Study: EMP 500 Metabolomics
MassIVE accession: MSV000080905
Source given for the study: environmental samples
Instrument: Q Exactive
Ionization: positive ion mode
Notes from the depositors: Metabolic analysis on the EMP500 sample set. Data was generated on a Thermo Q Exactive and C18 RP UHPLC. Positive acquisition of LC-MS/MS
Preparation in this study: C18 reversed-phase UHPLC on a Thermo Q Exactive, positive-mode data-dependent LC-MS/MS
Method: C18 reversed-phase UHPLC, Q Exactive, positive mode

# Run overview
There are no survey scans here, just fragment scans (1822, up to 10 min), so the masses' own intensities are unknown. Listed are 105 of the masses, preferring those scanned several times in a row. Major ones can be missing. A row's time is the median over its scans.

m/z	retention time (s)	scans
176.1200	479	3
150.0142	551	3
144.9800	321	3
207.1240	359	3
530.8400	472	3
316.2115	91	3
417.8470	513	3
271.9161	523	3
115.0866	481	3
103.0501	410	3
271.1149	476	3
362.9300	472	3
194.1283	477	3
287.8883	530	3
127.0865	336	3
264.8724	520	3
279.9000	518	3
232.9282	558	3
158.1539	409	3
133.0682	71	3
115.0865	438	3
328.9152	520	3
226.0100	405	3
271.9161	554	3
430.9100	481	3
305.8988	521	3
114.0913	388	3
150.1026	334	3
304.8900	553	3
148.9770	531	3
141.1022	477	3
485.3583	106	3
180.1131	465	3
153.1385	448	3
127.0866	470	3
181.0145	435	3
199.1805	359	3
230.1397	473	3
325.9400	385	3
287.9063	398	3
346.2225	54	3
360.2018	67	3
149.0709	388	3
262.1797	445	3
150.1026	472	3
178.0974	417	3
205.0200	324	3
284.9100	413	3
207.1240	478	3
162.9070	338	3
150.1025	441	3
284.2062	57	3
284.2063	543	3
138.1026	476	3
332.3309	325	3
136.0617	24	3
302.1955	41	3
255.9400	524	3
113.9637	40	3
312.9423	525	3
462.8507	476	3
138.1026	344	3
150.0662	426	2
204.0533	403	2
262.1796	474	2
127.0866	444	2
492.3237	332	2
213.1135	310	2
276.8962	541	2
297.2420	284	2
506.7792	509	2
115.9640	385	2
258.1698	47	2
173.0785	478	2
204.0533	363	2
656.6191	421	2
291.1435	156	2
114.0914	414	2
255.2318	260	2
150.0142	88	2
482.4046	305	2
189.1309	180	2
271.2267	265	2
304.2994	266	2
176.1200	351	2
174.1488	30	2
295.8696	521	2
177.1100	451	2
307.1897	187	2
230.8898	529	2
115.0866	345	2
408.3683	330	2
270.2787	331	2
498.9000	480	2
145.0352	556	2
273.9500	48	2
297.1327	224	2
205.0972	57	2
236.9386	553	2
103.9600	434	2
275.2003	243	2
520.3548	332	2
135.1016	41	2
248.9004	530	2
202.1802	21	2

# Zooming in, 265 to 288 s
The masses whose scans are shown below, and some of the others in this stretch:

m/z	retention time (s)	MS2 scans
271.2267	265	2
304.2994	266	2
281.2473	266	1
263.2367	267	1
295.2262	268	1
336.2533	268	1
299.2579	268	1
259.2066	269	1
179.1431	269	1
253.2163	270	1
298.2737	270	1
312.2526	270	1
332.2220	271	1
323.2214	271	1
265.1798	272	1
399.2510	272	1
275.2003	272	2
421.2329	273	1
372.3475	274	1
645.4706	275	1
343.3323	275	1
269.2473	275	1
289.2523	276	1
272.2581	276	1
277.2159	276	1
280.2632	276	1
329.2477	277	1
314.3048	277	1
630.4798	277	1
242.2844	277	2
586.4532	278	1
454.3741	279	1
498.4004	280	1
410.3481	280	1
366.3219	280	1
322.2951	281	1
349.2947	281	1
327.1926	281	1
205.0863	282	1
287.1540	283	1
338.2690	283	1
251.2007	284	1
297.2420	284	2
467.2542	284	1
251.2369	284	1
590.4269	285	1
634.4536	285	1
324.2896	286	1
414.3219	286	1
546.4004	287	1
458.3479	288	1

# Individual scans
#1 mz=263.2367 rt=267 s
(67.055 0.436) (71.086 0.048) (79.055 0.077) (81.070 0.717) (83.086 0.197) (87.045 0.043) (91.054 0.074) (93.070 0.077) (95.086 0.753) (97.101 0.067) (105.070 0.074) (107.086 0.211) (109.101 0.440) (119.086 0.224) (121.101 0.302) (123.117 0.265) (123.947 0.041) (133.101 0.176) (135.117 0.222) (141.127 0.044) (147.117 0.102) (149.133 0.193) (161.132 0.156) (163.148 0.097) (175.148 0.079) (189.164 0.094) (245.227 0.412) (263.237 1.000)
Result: Composition C18H31O+; not identified further. (p = 1.00).
Assigned peaks: 263.237 = C18H31O+ (precursor); 245.227 = C18H29+; 189.164 = C14H21+; 175.148 = C13H19+; 163.148 = C12H19+; 161.132 = C12H17+; 149.133 = C11H17+; 147.117 = C11H15+; 141.127 = C9H17O+; 135.117 = C10H15+; 133.101 = C10H13+; 123.117 = C9H15+; 121.101 = C9H13+; 119.086 = C9H11+; 109.101 = C8H13+; 107.086 = C8H11+; 105.070 = C8H9+; 97.101 = C7H13+; 95.086 = C7H11+; 93.070 = C7H9+; 91.054 = C7H7+; 83.086 = C6H11+; 81.070 = C6H9+; 79.055 = C6H7+; 71.086 = C5H11+; 67.055 = C5H7+

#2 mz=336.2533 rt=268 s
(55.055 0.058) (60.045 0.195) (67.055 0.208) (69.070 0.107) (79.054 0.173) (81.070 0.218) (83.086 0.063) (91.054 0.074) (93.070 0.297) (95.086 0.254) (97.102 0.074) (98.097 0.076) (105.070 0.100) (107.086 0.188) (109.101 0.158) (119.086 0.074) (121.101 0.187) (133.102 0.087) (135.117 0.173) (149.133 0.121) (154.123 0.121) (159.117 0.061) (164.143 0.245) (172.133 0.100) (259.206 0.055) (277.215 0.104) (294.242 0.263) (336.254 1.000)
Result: Composition C20H34NO3+; not identified further. (p = 0.98).
Assigned peaks: 336.254 = C20H34NO3+ (precursor); 294.242 = C18H32NO2+; 277.215 = C18H29O2+; 259.206 = C18H27O+; 172.133 = C9H18NO2+; 164.143 = C11H18N+; 159.117 = C12H15+; 154.123 = C9H16NO+; 149.133 = C11H17+; 135.117 = C10H15+; 133.102 = C10H13+; 121.101 = C9H13+; 119.086 = C9H11+; 109.101 = C8H13+; 107.086 = C8H11+; 105.070 = C8H9+; 98.097 = C6H12N+; 97.102 = C7H13+; 95.086 = C7H11+; 93.070 = C7H9+; 91.054 = C7H7+; 83.086 = C6H11+; 81.070 = C6H9+; 79.054 = C6H7+; 69.070 = C5H9+; 67.055 = C5H7+; 60.045 = C2H6NO+; 55.055 = C4H7+

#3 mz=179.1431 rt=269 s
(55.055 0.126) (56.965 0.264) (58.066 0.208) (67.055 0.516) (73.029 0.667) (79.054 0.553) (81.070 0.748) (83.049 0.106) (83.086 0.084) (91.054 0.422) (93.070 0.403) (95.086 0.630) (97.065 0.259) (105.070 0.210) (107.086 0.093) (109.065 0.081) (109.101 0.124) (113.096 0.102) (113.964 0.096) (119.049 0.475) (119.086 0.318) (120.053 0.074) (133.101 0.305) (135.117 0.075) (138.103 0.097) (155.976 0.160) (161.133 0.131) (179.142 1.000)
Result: Composition C12H19O+; not identified further. (p = 1.00).
Assigned peaks: 179.142 = C12H19O+ (precursor); 161.133 = C12H17+; 135.117 = C10H15+; 133.101 = C10H13+; 119.086 = C9H11+; 113.096 = C7H13O+; 109.101 = C8H13+; 109.065 = C7H9O+; 107.086 = C8H11+; 105.070 = C8H9+; 97.065 = C6H9O+; 95.086 = C7H11+; 93.070 = C7H9+; 91.054 = C7H7+; 83.086 = C6H11+; 83.049 = C5H7O+; 81.070 = C6H9+; 79.054 = C6H7+; 67.055 = C5H7+; 55.055 = C4H7+

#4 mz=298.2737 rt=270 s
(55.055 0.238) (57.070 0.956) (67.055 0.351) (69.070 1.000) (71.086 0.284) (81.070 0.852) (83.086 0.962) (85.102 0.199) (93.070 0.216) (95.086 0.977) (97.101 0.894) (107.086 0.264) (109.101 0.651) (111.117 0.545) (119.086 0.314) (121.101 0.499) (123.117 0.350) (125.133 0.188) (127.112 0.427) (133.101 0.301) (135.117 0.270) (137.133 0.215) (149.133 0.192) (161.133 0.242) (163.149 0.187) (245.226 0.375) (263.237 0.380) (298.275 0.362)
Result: Composition C18H36NO2+; not identified further. (p = 1.00).
Assigned peaks: 298.275 = C18H36NO2+ (precursor); 263.237 = C18H31O+; 245.226 = C18H29+; 163.149 = C12H19+; 161.133 = C12H17+; 149.133 = C11H17+; 137.133 = C10H17+; 135.117 = C10H15+; 133.101 = C10H13+; 127.112 = C8H15O+; 125.133 = C9H17+; 123.117 = C9H15+; 121.101 = C9H13+; 119.086 = C9H11+; 111.117 = C8H15+; 109.101 = C8H13+; 107.086 = C8H11+; 97.101 = C7H13+; 95.086 = C7H11+; 93.070 = C7H9+; 85.102 = C6H13+; 83.086 = C6H11+; 81.070 = C6H9+; 71.086 = C5H11+; 69.070 = C5H9+; 67.055 = C5H7+; 57.070 = C4H9+; 55.055 = C4H7+

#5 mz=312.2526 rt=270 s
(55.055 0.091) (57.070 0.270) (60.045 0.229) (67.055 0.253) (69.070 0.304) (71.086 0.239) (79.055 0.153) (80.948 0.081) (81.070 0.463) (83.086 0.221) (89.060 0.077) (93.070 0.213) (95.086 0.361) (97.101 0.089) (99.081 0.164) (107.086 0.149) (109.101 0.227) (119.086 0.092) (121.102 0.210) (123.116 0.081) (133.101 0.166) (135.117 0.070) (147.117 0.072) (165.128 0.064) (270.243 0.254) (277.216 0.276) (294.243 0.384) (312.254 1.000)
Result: Composition C18H34NO3+; not identified further. (p = 0.97).
Assigned peaks: 312.254 = C18H34NO3+ (precursor); 294.243 = C18H32NO2+; 277.216 = C18H29O2+; 270.243 = C16H32NO2+; 165.128 = C11H17O+; 147.117 = C11H15+; 135.117 = C10H15+; 133.101 = C10H13+; 123.116 = C9H15+; 121.102 = C9H13+; 119.086 = C9H11+; 109.101 = C8H13+; 107.086 = C8H11+; 99.081 = C6H11O+; 97.101 = C7H13+; 95.086 = C7H11+; 93.070 = C7H9+; 83.086 = C6H11+; 81.070 = C6H9+; 79.055 = C6H7+; 71.086 = C5H11+; 69.070 = C5H9+; 67.055 = C5H7+; 60.045 = C2H6NO+; 57.070 = C4H9+; 55.055 = C4H7+

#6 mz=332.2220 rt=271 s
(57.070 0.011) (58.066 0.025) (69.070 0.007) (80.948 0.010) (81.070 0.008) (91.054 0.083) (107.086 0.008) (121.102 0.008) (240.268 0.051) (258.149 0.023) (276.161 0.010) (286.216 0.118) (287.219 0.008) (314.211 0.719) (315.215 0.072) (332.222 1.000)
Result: Ion formula probably C20H30NO3+. (p = 0.83).
Assigned peaks: 332.222 = C20H30NO3+ (precursor); 314.211 = C20H28NO2+; 286.216 = C19H28NO+; 91.054 = C7H7+

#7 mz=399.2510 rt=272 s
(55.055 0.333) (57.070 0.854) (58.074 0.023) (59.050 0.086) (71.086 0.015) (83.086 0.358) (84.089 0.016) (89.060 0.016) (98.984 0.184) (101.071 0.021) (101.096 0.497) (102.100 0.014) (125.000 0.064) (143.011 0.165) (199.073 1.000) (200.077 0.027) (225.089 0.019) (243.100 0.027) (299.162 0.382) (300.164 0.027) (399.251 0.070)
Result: Tri(butoxyethyl)phosphate, CCCCOCCOP(=O)(OCCOCCCC)OCCOCCCC; C18H39O7P, [M+H]+. No standard was run. (p = 0.97). Class: Organic phosphoric acids and derivatives.
Chance of each structure for C18H39O7P [M+H]+: Tri(butoxyethyl)phosphate, CCCCOCCOP(=O)(OCCOCCCC)OCCOCCCC (97%); none of these (3%)
Assigned peaks: 399.251 = C18H40O7P+ (precursor); 299.162 = C12H28O6P+ (*OP(=O)(OCCOCCCC)OCCOCCCC); 199.073 = C6H16O5P+; 143.011 = C2H8O5P+; 125.000 = C2H6O4P+; 101.096 = C6H13O+ (*CCOCCCC); 98.984 = H4O4P+; 83.086 = C6H11+; 59.050 = C3H7O+; 57.070 = C4H9+ (*CCCC); 55.055 = C4H7+

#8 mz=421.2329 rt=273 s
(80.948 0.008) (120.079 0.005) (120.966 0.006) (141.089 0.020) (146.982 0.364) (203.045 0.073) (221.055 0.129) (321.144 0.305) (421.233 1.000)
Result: Appears at about the same time as scan 7, and together they fit one molecule, C18H39O7P, as [M+H]+ there and [M+Na]+ here. So this ion is probably C18H39NaO7P+.
Chance of each structure for C18H39O7P [M+Na]+: Tri(butoxyethyl)phosphate, CCCCOCCOP(=O)(OCCOCCCC)OCCOCCCC (17%); none of these (83%)
Assigned peaks: 421.233 = C18H39NaO7P+ (precursor); 321.144 = C12H27NaO6P+; 221.055 = C6H15NaO5P+; 203.045 = C6H13NaO4P+; 146.982 = C2H5NaO4P+; 141.089 = C6H14NaO2+

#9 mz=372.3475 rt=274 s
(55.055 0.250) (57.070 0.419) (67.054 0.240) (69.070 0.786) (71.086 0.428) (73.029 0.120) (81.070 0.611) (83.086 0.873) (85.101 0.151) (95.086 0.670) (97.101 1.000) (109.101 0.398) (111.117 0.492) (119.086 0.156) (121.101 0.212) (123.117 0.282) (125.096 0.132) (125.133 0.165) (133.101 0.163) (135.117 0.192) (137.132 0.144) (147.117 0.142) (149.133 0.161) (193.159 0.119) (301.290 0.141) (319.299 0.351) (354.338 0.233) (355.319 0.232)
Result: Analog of FA 22:1 amide; mass difference +34.0055, +H2O2. Likely C22H45NO3, observed as [M+H]+. The link is tentative.
Assigned peaks: 355.319 = C22H43O3+; 149.133 = C11H17+; 137.132 = C10H17+; 135.117 = C10H15+; 125.133 = C9H17+; 125.096 = C8H13O+; 123.117 = C9H15+; 121.101 = C9H13+; 111.117 = C8H15+; 109.101 = C8H13+; 97.101 = C7H13+; 95.086 = C7H11+; 85.101 = C6H13+; 83.086 = C6H11+; 81.070 = C6H9+; 71.086 = C5H11+; 69.070 = C5H9+; 67.054 = C5H7+; 57.070 = C4H9+; 55.055 = C4H7+

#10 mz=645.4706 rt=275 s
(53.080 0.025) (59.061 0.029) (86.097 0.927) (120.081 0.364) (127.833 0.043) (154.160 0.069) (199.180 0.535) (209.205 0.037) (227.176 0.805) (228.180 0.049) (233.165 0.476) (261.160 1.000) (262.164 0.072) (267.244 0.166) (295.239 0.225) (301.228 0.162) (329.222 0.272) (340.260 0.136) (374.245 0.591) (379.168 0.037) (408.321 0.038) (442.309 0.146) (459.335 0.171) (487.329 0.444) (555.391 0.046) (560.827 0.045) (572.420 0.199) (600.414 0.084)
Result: By mass alone: 154.160 C10H20N+, 120.081 C8H10N+, 86.097 C5H12N+. Commonly read as 120.081 (phenylalanine immonium), 86.097 (leucine or isoleucine immonium), though other structures fit. Formula: undetermined. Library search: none.

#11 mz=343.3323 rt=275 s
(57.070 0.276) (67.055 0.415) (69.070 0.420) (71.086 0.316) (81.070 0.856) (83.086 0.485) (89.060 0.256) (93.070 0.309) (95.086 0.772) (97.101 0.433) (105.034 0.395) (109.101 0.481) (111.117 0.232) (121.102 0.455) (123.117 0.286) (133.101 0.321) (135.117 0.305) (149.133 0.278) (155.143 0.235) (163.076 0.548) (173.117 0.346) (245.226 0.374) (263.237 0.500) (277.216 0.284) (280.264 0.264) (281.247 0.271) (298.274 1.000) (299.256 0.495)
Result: Neutral losses: C2H7N to 298.274. By mass alone: 135.117 C10H15+, 133.101 C10H13+, 123.117 C9H15+, 121.102 C9H13+, 111.117 C8H15+, 109.101 C8H13+, 97.101 C7H13+, 95.086 C7H11+, 93.070 C7H9+, 89.060 C4H9O2+, 83.086 C6H11+, 81.070 C6H9+, 71.086 C5H11+, 69.070 C5H9+, 67.055 C5H7+, 57.070 C4H9+. Commonly read as 89.060 (polyethylene glycol unit), though other structures fit. Formula: undetermined. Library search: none.

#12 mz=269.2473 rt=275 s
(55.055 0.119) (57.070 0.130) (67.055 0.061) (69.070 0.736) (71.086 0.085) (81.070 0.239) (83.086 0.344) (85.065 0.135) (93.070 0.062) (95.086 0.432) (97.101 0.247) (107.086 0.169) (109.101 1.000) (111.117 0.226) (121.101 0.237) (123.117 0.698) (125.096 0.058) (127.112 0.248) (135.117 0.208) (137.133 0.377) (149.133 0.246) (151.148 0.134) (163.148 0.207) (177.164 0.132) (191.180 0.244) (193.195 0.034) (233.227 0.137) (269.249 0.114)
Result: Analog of FA 16:1; mass difference +14.0157, +CH2. That gives C17H32O2 ([M+H]+). Most simply one more CH2 (methylated form or homolog), position undetermined. The formula is firmer than the structure.
Assigned peaks: 269.249 = C17H33O2+ (precursor); 191.180 = C14H23+; 151.148 = C11H19+; 137.133 = C10H17+; 135.117 = C10H15+; 127.112 = C8H15O+; 125.096 = C8H13O+; 123.117 = C9H15+; 121.101 = C9H13+; 111.117 = C8H15+; 109.101 = C8H13+; 107.086 = C8H11+; 97.101 = C7H13+; 95.086 = C7H11+; 93.070 = C7H9+; 85.065 = C5H9O+; 83.086 = C6H11+; 81.070 = C6H9+; 71.086 = C5H11+; 69.070 = C5H9+; 67.055 = C5H7+; 57.070 = C4H9+; 55.055 = C4H7+

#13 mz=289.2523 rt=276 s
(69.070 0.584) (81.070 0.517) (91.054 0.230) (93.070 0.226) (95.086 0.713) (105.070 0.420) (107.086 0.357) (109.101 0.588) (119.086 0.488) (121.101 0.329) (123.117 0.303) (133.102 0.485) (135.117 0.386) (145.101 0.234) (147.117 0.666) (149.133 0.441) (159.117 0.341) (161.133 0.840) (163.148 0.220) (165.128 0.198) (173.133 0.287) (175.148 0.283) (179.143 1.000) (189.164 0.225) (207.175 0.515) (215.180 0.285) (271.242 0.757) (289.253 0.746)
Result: Composition C20H33O+; not identified further. (p = 1.00).
Assigned peaks: 289.253 = C20H33O+ (precursor); 271.242 = C20H31+; 215.180 = C16H23+; 207.175 = C14H23O+; 189.164 = C14H21+; 179.143 = C12H19O+; 175.148 = C13H19+; 173.133 = C13H17+; 165.128 = C11H17O+; 163.148 = C12H19+; 161.133 = C12H17+; 159.117 = C12H15+; 149.133 = C11H17+; 147.117 = C11H15+; 145.101 = C11H13+; 135.117 = C10H15+; 133.102 = C10H13+; 123.117 = C9H15+; 121.101 = C9H13+; 119.086 = C9H11+; 109.101 = C8H13+; 107.086 = C8H11+; 105.070 = C8H9+; 95.086 = C7H11+; 93.070 = C7H9+; 91.054 = C7H7+; 81.070 = C6H9+; 69.070 = C5H9+

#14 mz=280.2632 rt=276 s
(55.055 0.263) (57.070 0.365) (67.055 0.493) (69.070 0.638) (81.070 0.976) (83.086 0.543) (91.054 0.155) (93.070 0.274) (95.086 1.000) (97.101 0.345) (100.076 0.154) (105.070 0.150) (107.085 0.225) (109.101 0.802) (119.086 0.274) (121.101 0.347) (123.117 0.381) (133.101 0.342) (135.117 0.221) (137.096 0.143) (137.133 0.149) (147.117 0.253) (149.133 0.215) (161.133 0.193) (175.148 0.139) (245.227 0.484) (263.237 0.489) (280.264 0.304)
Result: Tentatively the lipid FA 18:2 amide (C18H33NO, [M+H]+). (p = 0.66).
Assigned peaks: 280.264 = C18H34NO+ (precursor); 263.237 = C18H31O+; 245.227 = C18H29+; 149.133 = C11H17+; 147.117 = C11H15+; 137.133 = C10H17+; 137.096 = C9H13O+; 135.117 = C10H15+; 133.101 = C10H13+; 123.117 = C9H15+; 121.101 = C9H13+; 119.086 = C9H11+; 109.101 = C8H13+; 107.085 = C8H11+; 105.070 = C8H9+; 100.076 = C5H10NO+; 97.101 = C7H13+; 95.086 = C7H11+; 93.070 = C7H9+; 91.054 = C7H7+; 83.086 = C6H11+; 81.070 = C6H9+; 69.070 = C5H9+; 67.055 = C5H7+; 57.070 = C4H9+; 55.055 = C4H7+

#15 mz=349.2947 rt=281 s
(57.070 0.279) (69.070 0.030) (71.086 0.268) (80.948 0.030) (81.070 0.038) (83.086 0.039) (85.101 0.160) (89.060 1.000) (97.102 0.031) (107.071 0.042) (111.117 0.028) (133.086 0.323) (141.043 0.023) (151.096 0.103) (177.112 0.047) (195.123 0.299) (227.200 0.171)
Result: Composition C19H41O5+; not identified further. (p = 1.00). Class: Organooxygen compounds.
Assigned peaks: 195.123 = C8H19O5+; 151.096 = C6H15O4+; 107.071 = C4H11O3+; 85.101 = C6H13+; 71.086 = C5H11+; 57.070 = C4H9+

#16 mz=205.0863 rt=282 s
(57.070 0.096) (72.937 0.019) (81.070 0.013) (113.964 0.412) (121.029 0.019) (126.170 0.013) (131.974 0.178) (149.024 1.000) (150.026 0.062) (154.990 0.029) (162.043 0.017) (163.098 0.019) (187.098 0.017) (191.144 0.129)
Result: [M+H-H2O]+ of C12H14O4, probably Monobutyl phthalate, CCCCOC(=O)c1ccccc1C(=O)O. (p = 0.73). Class: Benzene and substituted derivatives.
Chance of each structure for C12H14O4 [M+H-H2O]+: Monobutyl phthalate, CCCCOC(=O)c1ccccc1C(=O)O (73%); none of these (27%)
Assigned peaks: 149.024 = C8H5O3+ (*C(=O)c1ccccc1C(=O)O); 57.070 = C4H9+ (*CCCC)

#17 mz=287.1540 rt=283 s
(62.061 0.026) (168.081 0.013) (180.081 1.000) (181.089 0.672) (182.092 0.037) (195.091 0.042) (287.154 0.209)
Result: Ion C20H19N2+, likely [M+H]+ of C20H18N2; structure open. (p = 0.72).
Assigned peaks: 287.154 = C20H19N2+ (precursor); 195.091 = C13H11N2+; 181.089 = C13H11N+•; 180.081 = C13H10N+

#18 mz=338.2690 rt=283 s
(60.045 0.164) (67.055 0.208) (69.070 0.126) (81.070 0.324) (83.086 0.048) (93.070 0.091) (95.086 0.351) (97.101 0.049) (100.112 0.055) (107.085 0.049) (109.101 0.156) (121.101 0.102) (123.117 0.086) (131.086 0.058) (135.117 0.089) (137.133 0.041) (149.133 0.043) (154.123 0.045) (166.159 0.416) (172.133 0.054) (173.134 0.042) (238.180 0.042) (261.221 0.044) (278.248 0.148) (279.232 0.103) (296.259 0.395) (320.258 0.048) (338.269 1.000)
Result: Composition C20H36NO3+; not identified further. (p = 1.00).
Assigned peaks: 338.269 = C20H36NO3+ (precursor); 320.258 = C20H34NO2+; 296.259 = C18H34NO2+; 279.232 = C18H31O2+; 278.248 = C18H32NO+; 261.221 = C18H29O+; 238.180 = C14H24NO2+; 172.133 = C9H18NO2+; 166.159 = C11H20N+; 154.123 = C9H16NO+; 149.133 = C11H17+; 137.133 = C10H17+; 135.117 = C10H15+; 131.086 = C10H11+; 123.117 = C9H15+; 121.101 = C9H13+; 109.101 = C8H13+; 107.085 = C8H11+; 100.112 = C6H14N+; 97.101 = C7H13+; 95.086 = C7H11+; 93.070 = C7H9+; 83.086 = C6H11+; 81.070 = C6H9+; 69.070 = C5H9+; 67.055 = C5H7+; 60.045 = C2H6NO+

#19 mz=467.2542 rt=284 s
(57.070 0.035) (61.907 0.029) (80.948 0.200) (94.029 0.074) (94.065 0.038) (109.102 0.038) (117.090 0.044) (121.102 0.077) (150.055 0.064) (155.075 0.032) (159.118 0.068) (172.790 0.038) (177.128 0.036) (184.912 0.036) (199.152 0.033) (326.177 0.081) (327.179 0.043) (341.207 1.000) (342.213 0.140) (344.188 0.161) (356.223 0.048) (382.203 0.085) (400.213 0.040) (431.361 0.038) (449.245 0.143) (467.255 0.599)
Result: Neutral losses: H2O to 449.245. Tentative formulas, best first: C27H35N2O5+ 0.75; C22H40N2NaO5S+ 0.25. Top candidate: [M+H]+ of C27H34N2O5. If C27H35N2O5+: assigned product ions: 449.245 C27H33N2O4+, 400.213 C23H30NO5+, 382.203 C23H28NO4+, 356.223 C22H30NO3+, 344.188 C20H26NO4+, 341.207 C17H29N2O5+, 326.177 C20H24NO3+, 159.118 C12H15+, 150.055 C8H8NO2+, 121.102 C9H13+, 117.090 C6H13O2+, 94.029 C5H4NO+. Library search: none.

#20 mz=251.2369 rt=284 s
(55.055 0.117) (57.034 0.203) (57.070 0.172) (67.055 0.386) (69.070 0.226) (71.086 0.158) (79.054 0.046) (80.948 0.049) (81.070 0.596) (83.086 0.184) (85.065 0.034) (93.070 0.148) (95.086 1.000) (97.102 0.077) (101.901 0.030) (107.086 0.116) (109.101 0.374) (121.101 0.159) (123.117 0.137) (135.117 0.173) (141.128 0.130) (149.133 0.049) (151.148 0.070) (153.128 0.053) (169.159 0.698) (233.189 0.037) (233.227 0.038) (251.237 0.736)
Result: Composition C17H31O+; not identified further. (p = 1.00). Class: Organooxygen compounds.
Assigned peaks: 251.237 = C17H31O+ (precursor); 169.159 = C11H21O+; 153.128 = C10H17O+; 151.148 = C11H19+; 149.133 = C11H17+; 141.128 = C9H17O+; 135.117 = C10H15+; 123.117 = C9H15+; 121.101 = C9H13+; 109.101 = C8H13+; 107.086 = C8H11+; 97.102 = C7H13+; 95.086 = C7H11+; 93.070 = C7H9+; 83.086 = C6H11+; 81.070 = C6H9+; 79.054 = C6H7+; 71.086 = C5H11+; 69.070 = C5H9+; 67.055 = C5H7+; 57.070 = C4H9+; 57.034 = C3H5O+; 55.055 = C4H7+

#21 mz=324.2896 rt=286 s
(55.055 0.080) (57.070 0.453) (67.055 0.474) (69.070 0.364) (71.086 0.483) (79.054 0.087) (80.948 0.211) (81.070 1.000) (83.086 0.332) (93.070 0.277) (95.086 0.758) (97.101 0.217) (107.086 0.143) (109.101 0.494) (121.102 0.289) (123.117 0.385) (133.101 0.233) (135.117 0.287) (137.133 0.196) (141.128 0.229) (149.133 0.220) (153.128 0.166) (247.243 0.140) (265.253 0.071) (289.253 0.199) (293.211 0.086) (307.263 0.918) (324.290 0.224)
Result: Composition C20H38NO2+; not identified further. (p = 1.00).
Assigned peaks: 324.290 = C20H38NO2+ (precursor); 307.263 = C20H35O2+; 289.253 = C20H33O+; 265.253 = C18H33O+; 247.243 = C18H31+; 153.128 = C10H17O+; 149.133 = C11H17+; 141.128 = C9H17O+; 137.133 = C10H17+; 135.117 = C10H15+; 133.101 = C10H13+; 123.117 = C9H15+; 121.102 = C9H13+; 109.101 = C8H13+; 107.086 = C8H11+; 97.101 = C7H13+; 95.086 = C7H11+; 93.070 = C7H9+; 83.086 = C6H11+; 81.070 = C6H9+; 79.054 = C6H7+; 71.086 = C5H11+; 69.070 = C5H9+; 67.055 = C5H7+; 57.070 = C4H9+; 55.055 = C4H7+

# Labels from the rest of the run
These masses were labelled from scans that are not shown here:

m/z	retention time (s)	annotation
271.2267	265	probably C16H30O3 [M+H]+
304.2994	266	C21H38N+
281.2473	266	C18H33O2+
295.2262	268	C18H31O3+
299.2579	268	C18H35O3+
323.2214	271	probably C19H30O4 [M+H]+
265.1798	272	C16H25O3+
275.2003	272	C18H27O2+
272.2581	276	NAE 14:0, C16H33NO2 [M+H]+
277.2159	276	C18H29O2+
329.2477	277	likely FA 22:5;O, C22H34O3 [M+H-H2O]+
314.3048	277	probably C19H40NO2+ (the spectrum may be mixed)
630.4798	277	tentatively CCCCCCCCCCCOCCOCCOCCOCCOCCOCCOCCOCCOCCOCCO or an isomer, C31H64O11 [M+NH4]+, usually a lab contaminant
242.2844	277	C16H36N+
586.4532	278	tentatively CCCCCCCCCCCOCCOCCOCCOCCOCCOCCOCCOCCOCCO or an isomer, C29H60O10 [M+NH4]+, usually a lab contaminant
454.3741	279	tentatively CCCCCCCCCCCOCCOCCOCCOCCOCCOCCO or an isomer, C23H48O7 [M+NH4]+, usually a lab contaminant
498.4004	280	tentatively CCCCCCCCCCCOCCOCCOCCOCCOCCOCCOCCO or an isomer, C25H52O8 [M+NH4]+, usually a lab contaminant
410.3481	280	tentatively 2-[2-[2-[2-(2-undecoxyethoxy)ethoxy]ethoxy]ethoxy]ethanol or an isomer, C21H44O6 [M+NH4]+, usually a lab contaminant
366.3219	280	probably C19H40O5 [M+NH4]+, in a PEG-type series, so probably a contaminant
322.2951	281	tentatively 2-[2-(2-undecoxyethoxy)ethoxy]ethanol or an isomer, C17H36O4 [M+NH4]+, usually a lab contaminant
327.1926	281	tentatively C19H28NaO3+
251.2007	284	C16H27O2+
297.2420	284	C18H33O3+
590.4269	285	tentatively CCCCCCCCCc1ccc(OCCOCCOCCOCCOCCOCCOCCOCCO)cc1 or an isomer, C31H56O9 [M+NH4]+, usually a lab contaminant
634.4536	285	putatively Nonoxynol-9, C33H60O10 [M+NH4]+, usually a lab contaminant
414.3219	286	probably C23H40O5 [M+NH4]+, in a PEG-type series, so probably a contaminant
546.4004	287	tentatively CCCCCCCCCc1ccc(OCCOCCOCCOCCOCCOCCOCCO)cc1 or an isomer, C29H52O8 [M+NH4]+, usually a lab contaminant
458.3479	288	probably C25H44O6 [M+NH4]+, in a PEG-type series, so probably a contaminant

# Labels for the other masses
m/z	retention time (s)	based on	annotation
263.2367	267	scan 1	C18H31O+
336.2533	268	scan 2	C20H34NO3+
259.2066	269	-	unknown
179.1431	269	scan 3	C12H19O+
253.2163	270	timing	probably [M+H-H2O]+ of the molecule that gives 271.2267 (C16H30O3)
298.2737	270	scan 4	C18H36NO2+
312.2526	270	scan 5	C18H34NO3+
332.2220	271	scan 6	tentatively C20H30NO3+
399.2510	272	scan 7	Tri(butoxyethyl)phosphate, C18H39O7P [M+H]+, usually a lab contaminant
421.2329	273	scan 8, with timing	probably [M+Na]+ of the molecule that gives 399.2510 (Tri(butoxyethyl)phosphate), usually a lab contaminant
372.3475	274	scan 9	probably C22H45NO3 [M+H]+
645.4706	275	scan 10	unknown
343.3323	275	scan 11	unknown
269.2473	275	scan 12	probably C17H32O2 [M+H]+
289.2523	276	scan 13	C20H33O+
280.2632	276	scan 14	tentatively FA 18:2 amide, C18H33NO [M+H]+
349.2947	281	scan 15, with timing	probably [M+H]+ of the molecule that gives 366.3219 (C19H40O5), in a PEG-type series, so probably a contaminant
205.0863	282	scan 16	likely Monobutyl phthalate, C12H14O4 [M+H-H2O]+, usually a lab contaminant
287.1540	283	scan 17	probably C20H18N2 [M+H]+
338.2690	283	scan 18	C20H36NO3+
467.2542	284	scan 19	unknown
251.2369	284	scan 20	C17H31O+
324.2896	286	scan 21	C20H38NO2+

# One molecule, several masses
- At 265 s, 2 masses probably come from one molecule, C16H30O3: 271.2267 [M+H]+ and 253.2163 [M+H-H2O]+.
- At 272 s, 2 masses probably come from one molecule, Tri(butoxyethyl)phosphate (C18H39O7P), usually a lab contaminant: 399.2510 [M+H]+ and 421.2329 [M+Na]+.
- At 280 s, 2 masses probably come from one molecule, C19H40O5, in a PEG-type series, so probably a contaminant: 366.3219 [M+NH4]+ and 349.2947 [M+H]+.